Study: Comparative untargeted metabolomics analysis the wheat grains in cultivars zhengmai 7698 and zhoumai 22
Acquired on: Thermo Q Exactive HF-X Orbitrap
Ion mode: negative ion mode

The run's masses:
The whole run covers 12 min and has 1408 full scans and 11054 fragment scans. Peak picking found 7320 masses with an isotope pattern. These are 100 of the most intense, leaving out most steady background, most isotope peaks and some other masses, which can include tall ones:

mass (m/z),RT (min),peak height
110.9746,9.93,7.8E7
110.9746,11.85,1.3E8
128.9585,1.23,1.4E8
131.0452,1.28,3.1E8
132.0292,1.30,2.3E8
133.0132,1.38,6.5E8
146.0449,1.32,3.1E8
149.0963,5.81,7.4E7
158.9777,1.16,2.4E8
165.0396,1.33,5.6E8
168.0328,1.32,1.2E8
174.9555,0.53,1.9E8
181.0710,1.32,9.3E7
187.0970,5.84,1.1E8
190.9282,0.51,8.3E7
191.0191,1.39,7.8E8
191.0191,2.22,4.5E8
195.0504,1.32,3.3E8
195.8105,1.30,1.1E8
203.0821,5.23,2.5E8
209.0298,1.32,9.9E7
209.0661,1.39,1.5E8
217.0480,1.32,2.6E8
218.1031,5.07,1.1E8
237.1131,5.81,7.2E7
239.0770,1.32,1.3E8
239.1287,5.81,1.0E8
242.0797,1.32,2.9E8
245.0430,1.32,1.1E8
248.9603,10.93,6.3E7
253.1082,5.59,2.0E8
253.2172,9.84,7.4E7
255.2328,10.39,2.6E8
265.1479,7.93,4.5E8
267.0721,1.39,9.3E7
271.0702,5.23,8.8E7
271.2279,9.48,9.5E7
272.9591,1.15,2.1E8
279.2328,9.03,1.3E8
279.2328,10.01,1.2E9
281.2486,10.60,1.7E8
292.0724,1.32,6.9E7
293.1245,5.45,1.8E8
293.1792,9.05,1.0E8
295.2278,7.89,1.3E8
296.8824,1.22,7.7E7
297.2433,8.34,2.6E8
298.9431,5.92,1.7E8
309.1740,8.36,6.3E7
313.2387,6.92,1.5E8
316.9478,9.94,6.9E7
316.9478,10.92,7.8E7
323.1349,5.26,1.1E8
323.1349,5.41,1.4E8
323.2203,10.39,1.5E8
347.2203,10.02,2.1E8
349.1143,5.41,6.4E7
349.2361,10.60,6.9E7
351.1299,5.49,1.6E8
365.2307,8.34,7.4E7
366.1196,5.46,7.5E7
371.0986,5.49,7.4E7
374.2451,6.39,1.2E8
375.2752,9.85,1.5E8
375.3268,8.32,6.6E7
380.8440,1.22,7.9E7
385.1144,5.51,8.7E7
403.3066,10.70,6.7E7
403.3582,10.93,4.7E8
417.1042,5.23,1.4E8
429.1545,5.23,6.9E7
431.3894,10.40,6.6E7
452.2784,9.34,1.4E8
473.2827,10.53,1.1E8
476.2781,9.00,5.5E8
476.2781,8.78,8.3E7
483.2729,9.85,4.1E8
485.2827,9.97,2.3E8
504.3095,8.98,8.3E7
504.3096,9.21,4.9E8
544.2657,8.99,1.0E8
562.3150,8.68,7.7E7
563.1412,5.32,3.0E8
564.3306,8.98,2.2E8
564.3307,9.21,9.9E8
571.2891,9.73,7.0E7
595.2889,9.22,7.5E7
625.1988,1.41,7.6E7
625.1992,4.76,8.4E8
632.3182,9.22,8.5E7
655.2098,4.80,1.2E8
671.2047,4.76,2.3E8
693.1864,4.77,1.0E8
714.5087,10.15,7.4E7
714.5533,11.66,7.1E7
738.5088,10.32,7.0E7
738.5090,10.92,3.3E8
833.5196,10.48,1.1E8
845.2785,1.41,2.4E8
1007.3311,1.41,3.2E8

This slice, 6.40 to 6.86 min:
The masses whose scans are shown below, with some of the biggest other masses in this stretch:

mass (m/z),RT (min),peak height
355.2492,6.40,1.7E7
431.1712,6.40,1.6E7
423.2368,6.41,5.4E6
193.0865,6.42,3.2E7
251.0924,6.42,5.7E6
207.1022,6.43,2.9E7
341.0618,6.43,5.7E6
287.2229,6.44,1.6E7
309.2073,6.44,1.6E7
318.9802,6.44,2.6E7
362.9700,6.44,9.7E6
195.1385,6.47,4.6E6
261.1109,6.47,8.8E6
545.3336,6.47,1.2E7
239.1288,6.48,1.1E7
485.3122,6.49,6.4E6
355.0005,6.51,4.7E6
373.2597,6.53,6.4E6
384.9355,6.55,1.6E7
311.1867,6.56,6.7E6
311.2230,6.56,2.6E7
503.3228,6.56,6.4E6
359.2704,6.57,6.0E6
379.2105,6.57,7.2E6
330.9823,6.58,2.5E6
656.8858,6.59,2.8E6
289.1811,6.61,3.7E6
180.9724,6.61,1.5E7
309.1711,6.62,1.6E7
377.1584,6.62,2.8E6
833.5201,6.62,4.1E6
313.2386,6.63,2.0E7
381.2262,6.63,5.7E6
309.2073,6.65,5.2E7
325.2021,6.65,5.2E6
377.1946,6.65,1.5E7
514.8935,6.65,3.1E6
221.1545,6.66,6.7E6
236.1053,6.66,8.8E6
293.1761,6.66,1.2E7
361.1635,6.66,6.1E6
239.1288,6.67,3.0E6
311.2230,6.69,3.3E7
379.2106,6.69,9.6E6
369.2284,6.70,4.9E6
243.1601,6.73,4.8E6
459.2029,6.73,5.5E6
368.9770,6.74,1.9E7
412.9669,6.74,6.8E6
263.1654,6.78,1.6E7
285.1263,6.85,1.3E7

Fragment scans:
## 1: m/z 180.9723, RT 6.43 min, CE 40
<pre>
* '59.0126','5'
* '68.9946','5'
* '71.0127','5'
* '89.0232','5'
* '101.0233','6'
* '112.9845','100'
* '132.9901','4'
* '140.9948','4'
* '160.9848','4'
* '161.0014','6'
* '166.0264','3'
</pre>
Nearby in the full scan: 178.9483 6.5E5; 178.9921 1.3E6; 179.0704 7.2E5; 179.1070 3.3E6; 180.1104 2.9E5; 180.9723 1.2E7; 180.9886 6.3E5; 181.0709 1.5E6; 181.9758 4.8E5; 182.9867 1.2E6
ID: No formula scored well. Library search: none.

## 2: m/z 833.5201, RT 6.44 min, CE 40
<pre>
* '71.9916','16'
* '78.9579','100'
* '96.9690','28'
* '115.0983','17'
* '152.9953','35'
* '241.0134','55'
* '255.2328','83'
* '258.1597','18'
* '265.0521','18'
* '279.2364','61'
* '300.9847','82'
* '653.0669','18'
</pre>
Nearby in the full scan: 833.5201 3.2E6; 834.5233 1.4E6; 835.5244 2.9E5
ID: Ion C43H78O13P-, likely [M-H]- of C43H79O13P; structure open.

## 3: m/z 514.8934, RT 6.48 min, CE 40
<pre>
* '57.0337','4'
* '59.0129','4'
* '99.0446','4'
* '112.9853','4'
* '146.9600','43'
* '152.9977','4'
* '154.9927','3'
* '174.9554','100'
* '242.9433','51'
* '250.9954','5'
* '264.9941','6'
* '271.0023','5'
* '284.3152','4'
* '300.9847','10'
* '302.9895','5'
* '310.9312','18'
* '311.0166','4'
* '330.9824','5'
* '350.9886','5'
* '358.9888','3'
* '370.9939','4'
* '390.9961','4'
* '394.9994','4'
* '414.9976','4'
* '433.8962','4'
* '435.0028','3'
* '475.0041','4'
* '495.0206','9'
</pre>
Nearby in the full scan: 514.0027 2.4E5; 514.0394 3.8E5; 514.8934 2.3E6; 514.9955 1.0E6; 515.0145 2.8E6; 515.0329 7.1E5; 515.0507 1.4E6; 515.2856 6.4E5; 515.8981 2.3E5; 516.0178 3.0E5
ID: Reads as inorganic or metal-containing ion. Confidence 0.80. The spectrum may be mixed.

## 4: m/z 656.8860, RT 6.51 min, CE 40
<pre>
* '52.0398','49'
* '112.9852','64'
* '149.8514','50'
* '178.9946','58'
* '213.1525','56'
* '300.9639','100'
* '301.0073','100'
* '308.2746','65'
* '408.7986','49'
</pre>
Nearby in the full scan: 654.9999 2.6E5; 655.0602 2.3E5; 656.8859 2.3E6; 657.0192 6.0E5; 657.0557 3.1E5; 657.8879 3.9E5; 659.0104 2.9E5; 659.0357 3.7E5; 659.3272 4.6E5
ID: Reads as inorganic or metal-containing ion. This scan alone may not settle the call. Confidence 0.78.

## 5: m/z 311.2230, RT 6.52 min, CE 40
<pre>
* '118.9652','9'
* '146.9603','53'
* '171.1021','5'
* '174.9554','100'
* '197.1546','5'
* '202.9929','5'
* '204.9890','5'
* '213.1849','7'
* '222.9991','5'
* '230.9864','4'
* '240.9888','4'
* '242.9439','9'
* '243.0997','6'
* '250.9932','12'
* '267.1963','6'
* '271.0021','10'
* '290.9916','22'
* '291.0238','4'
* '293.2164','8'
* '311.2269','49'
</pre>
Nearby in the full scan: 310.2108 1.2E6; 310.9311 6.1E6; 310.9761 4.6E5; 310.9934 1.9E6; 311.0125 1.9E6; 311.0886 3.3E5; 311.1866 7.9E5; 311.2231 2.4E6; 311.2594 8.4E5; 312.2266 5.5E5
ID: The ion is C18H31O4-. This scan alone may not settle the call. Much of the strong signal is not assigned to this ion. The spectrum may be mixed.

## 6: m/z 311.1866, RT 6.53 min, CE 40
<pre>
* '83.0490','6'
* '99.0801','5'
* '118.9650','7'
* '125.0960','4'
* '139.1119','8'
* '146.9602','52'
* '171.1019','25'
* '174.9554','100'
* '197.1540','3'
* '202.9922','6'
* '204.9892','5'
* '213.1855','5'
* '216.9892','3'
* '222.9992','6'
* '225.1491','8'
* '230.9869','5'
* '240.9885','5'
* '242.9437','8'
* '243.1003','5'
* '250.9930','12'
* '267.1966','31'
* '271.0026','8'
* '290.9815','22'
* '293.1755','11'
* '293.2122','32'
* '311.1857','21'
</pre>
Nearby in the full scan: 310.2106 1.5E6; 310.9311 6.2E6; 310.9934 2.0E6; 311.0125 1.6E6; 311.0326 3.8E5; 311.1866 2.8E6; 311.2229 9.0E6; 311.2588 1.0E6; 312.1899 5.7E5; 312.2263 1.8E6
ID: Best ion formula, uncertain: C17H27O5-. This ion alone may not settle the call. The spectrum may be mixed.

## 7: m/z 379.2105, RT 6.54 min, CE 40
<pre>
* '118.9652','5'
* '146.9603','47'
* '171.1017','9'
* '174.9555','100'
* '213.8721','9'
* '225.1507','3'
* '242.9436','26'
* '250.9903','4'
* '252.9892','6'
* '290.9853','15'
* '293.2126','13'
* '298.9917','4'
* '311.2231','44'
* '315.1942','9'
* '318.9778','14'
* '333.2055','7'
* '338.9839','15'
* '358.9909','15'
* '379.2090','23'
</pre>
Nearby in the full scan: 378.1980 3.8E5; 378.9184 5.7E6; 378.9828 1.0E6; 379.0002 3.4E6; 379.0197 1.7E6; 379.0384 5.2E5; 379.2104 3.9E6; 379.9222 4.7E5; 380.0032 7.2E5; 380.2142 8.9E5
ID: The ion is C19H32NaO6-. This ion alone may not settle the call. Much of the strong signal is not assigned to this ion. The spectrum may be mixed.

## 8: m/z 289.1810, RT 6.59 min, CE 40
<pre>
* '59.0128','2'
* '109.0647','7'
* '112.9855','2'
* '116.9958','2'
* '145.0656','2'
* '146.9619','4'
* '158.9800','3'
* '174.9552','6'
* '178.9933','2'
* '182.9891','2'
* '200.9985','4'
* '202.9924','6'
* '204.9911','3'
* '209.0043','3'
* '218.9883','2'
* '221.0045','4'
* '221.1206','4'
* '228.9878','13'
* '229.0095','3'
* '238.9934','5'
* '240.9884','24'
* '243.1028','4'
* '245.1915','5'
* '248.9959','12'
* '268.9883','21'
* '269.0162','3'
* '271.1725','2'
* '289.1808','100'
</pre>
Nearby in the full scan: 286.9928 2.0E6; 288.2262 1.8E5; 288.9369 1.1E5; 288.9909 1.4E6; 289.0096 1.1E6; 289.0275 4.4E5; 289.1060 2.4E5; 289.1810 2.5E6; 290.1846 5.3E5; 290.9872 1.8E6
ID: No formula scored well. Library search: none. The spectrum may be mixed.

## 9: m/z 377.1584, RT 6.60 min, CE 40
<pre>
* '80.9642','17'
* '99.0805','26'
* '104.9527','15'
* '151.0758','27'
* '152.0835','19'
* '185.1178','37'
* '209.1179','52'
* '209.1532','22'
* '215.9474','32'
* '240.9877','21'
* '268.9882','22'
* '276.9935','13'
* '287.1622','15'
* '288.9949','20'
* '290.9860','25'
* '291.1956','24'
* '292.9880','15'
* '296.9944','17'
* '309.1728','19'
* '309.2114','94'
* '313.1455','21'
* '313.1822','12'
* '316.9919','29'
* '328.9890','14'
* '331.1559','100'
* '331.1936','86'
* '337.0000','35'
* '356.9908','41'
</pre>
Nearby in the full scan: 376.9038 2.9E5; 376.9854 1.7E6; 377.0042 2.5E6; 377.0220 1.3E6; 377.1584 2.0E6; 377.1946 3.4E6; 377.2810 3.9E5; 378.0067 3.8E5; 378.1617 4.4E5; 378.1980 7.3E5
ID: The ion is C18H24F3O5-. This ion alone may not settle the call. Much of the strong signal is not assigned to this ion. The spectrum may be mixed.

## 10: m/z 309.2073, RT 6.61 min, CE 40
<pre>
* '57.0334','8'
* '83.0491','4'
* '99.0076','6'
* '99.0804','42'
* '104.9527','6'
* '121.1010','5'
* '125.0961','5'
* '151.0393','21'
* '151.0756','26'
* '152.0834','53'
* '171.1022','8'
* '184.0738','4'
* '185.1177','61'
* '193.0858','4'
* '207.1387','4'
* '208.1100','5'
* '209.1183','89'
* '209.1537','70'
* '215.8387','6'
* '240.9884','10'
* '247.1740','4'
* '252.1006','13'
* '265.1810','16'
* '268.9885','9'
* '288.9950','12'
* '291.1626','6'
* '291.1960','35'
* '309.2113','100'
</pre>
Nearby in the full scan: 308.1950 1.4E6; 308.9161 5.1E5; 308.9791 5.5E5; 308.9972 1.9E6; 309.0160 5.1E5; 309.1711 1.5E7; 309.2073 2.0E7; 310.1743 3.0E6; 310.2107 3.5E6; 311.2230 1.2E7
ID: No formula scored well. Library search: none.

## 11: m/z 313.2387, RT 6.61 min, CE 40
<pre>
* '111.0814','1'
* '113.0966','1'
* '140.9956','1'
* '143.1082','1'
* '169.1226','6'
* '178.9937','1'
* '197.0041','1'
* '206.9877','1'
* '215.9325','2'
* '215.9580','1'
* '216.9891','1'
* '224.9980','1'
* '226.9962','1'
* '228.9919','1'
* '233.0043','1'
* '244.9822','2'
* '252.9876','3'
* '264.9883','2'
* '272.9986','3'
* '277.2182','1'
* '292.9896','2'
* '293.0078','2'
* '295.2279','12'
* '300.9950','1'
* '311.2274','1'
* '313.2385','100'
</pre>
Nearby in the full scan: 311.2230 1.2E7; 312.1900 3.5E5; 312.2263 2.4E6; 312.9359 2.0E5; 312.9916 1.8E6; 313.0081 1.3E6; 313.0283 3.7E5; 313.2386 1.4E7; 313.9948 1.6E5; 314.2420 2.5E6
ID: No formula scored well. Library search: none.

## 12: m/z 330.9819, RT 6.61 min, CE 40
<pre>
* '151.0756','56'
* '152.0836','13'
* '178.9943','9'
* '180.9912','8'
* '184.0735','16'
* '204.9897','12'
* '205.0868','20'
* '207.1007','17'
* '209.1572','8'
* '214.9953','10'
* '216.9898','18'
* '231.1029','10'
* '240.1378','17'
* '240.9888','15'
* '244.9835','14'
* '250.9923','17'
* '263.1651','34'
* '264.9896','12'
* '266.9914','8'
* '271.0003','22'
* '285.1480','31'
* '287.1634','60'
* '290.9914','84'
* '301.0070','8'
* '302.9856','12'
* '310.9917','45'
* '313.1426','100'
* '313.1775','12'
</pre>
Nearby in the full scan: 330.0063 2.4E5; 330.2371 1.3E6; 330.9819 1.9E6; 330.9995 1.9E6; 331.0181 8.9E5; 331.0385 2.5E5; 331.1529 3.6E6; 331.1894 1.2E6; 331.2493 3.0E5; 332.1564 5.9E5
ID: Best ion formula, uncertain: C12H2F6NaO3-. This ion alone may not settle the call. The spectrum may be mixed.

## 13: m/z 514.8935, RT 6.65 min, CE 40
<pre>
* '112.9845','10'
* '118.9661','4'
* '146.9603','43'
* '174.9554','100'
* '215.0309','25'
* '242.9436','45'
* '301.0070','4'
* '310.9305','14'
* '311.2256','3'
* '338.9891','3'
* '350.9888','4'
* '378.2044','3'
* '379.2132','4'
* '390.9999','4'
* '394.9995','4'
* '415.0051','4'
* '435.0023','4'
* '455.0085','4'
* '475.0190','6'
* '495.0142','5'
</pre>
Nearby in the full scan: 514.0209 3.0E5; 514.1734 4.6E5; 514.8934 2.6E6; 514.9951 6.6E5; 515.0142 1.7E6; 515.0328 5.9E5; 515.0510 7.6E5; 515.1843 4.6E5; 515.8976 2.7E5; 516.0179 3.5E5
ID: Reads as inorganic or metal-containing ion. Confidence 0.80. The spectrum may be mixed.

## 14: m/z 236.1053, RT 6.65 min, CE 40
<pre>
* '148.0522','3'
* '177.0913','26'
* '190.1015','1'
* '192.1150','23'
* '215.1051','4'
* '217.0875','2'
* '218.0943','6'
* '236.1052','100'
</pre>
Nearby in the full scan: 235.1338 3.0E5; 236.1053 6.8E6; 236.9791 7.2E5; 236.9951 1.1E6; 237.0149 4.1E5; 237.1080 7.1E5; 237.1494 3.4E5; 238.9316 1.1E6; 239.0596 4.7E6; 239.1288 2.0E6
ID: Losses from the precursor: CO2 to 192.1150. Ranked ion formulas (unconfirmed): C10H19ClNO3- 0.12. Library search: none.

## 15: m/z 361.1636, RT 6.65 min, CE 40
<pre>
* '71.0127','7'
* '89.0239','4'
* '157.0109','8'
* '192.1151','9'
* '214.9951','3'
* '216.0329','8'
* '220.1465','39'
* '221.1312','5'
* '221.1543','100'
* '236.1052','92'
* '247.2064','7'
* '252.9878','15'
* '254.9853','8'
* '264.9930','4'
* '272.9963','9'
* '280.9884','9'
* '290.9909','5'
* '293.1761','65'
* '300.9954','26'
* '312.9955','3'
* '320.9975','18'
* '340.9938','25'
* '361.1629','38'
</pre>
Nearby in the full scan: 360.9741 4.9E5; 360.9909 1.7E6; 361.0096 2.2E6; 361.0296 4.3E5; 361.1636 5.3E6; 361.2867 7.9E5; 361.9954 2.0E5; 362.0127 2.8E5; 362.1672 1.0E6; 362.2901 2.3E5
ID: The ion is C18H26NaO6-. This ion alone may not settle the call. The spectrum may be mixed.

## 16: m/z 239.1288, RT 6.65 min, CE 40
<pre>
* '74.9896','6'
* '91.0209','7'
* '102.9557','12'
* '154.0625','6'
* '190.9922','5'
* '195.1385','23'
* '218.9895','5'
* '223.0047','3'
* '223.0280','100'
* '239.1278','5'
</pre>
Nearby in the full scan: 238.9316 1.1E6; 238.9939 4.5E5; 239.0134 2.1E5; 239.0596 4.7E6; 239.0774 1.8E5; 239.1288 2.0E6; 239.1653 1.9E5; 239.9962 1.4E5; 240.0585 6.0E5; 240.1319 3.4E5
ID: Best ion formula, uncertain: C13H19O4-. This spectrum alone may not be enough to confirm it. Much of the strong signal is not assigned to this ion. The spectrum may be mixed.

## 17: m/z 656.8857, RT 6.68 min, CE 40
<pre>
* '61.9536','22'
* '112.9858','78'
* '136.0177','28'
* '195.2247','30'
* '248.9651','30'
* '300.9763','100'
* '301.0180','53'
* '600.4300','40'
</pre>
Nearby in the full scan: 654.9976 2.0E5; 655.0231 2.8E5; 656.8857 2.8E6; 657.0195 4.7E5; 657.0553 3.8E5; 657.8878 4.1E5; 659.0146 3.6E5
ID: Reads as inorganic or metal-containing ion. Confidence 0.80.

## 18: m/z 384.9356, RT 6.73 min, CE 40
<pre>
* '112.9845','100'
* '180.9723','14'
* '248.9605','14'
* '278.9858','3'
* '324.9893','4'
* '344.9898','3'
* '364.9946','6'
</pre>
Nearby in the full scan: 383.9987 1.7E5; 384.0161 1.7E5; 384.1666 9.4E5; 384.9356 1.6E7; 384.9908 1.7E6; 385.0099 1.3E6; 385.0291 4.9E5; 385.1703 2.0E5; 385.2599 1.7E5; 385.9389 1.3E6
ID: Reads as salt cluster ion (C6O6F9Na2-). Confidence 0.96.

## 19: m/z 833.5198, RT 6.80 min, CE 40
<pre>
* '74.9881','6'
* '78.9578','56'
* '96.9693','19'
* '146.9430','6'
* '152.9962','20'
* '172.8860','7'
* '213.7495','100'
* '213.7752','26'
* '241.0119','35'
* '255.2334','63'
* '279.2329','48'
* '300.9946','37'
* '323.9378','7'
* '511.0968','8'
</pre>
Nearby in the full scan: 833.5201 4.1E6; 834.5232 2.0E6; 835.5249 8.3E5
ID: Best ion formula, uncertain: C43H78O13P-.

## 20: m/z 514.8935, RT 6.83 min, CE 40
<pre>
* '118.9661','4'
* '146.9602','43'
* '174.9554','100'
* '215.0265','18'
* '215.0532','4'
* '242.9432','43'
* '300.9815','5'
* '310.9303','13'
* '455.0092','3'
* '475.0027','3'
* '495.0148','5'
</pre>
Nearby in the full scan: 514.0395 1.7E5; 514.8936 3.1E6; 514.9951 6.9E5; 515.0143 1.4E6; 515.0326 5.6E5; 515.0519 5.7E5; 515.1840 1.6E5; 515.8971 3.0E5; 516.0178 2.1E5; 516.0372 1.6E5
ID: Reads as inorganic or metal-containing ion. This scan alone may not settle the call. Confidence 0.78. The spectrum may be mixed.

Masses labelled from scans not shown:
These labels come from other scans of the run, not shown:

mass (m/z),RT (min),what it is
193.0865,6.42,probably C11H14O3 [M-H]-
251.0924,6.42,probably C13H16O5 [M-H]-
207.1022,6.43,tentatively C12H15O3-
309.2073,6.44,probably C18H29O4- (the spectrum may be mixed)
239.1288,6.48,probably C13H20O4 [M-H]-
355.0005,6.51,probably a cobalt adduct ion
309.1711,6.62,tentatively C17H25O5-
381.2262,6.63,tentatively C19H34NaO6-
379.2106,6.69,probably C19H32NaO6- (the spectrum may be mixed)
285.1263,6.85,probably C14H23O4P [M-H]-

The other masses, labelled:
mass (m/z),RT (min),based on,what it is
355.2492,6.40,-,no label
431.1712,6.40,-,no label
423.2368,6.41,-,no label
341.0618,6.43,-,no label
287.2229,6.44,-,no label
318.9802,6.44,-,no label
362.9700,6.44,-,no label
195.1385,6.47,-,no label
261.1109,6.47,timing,probably [M+Na-2H]- of the molecule that gives 239.1288 (C13H20O4)
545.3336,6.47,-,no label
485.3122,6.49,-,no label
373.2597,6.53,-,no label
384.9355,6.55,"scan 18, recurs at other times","probably a salt cluster ion (perhaps background, or a peak's tail)"
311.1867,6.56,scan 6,tentatively C17H27O5- (the spectrum may be mixed)
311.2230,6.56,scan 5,probably C18H31O4- (the spectrum may be mixed)
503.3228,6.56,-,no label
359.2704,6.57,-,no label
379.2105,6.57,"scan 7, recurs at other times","probably C19H32NaO6- (the spectrum may be mixed) (perhaps background, or a peak's tail)"
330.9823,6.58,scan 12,tentatively C12H2F6NaO3- (the spectrum may be mixed)
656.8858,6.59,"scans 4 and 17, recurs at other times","probably an inorganic or metal-containing ion (perhaps background, or a peak's tail)"
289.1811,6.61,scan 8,no label
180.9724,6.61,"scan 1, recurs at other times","no label (perhaps background, or a peak's tail)"
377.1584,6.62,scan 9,probably C18H24F3O5- (the spectrum may be mixed)
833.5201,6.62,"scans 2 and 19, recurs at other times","probably C43H79O13P [M-H]- (perhaps background, or a peak's tail)"
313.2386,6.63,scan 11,no label
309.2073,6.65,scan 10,no label
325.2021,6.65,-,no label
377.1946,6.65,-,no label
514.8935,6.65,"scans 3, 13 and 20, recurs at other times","probably an inorganic or metal-containing ion (perhaps background, or a peak's tail)"
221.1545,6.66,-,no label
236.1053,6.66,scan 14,no label
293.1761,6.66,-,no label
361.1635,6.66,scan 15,probably C18H26NaO6- (the spectrum may be mixed)
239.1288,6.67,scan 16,tentatively C13H19O4- (the spectrum may be mixed)
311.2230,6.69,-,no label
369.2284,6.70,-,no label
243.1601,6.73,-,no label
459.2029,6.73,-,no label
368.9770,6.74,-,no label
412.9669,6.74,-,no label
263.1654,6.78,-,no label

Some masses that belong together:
- At 6.48 min, 2 masses probably come from one molecule, C13H20O4: 239.1288 [M-H]- and 261.1109 [M+Na-2H]-.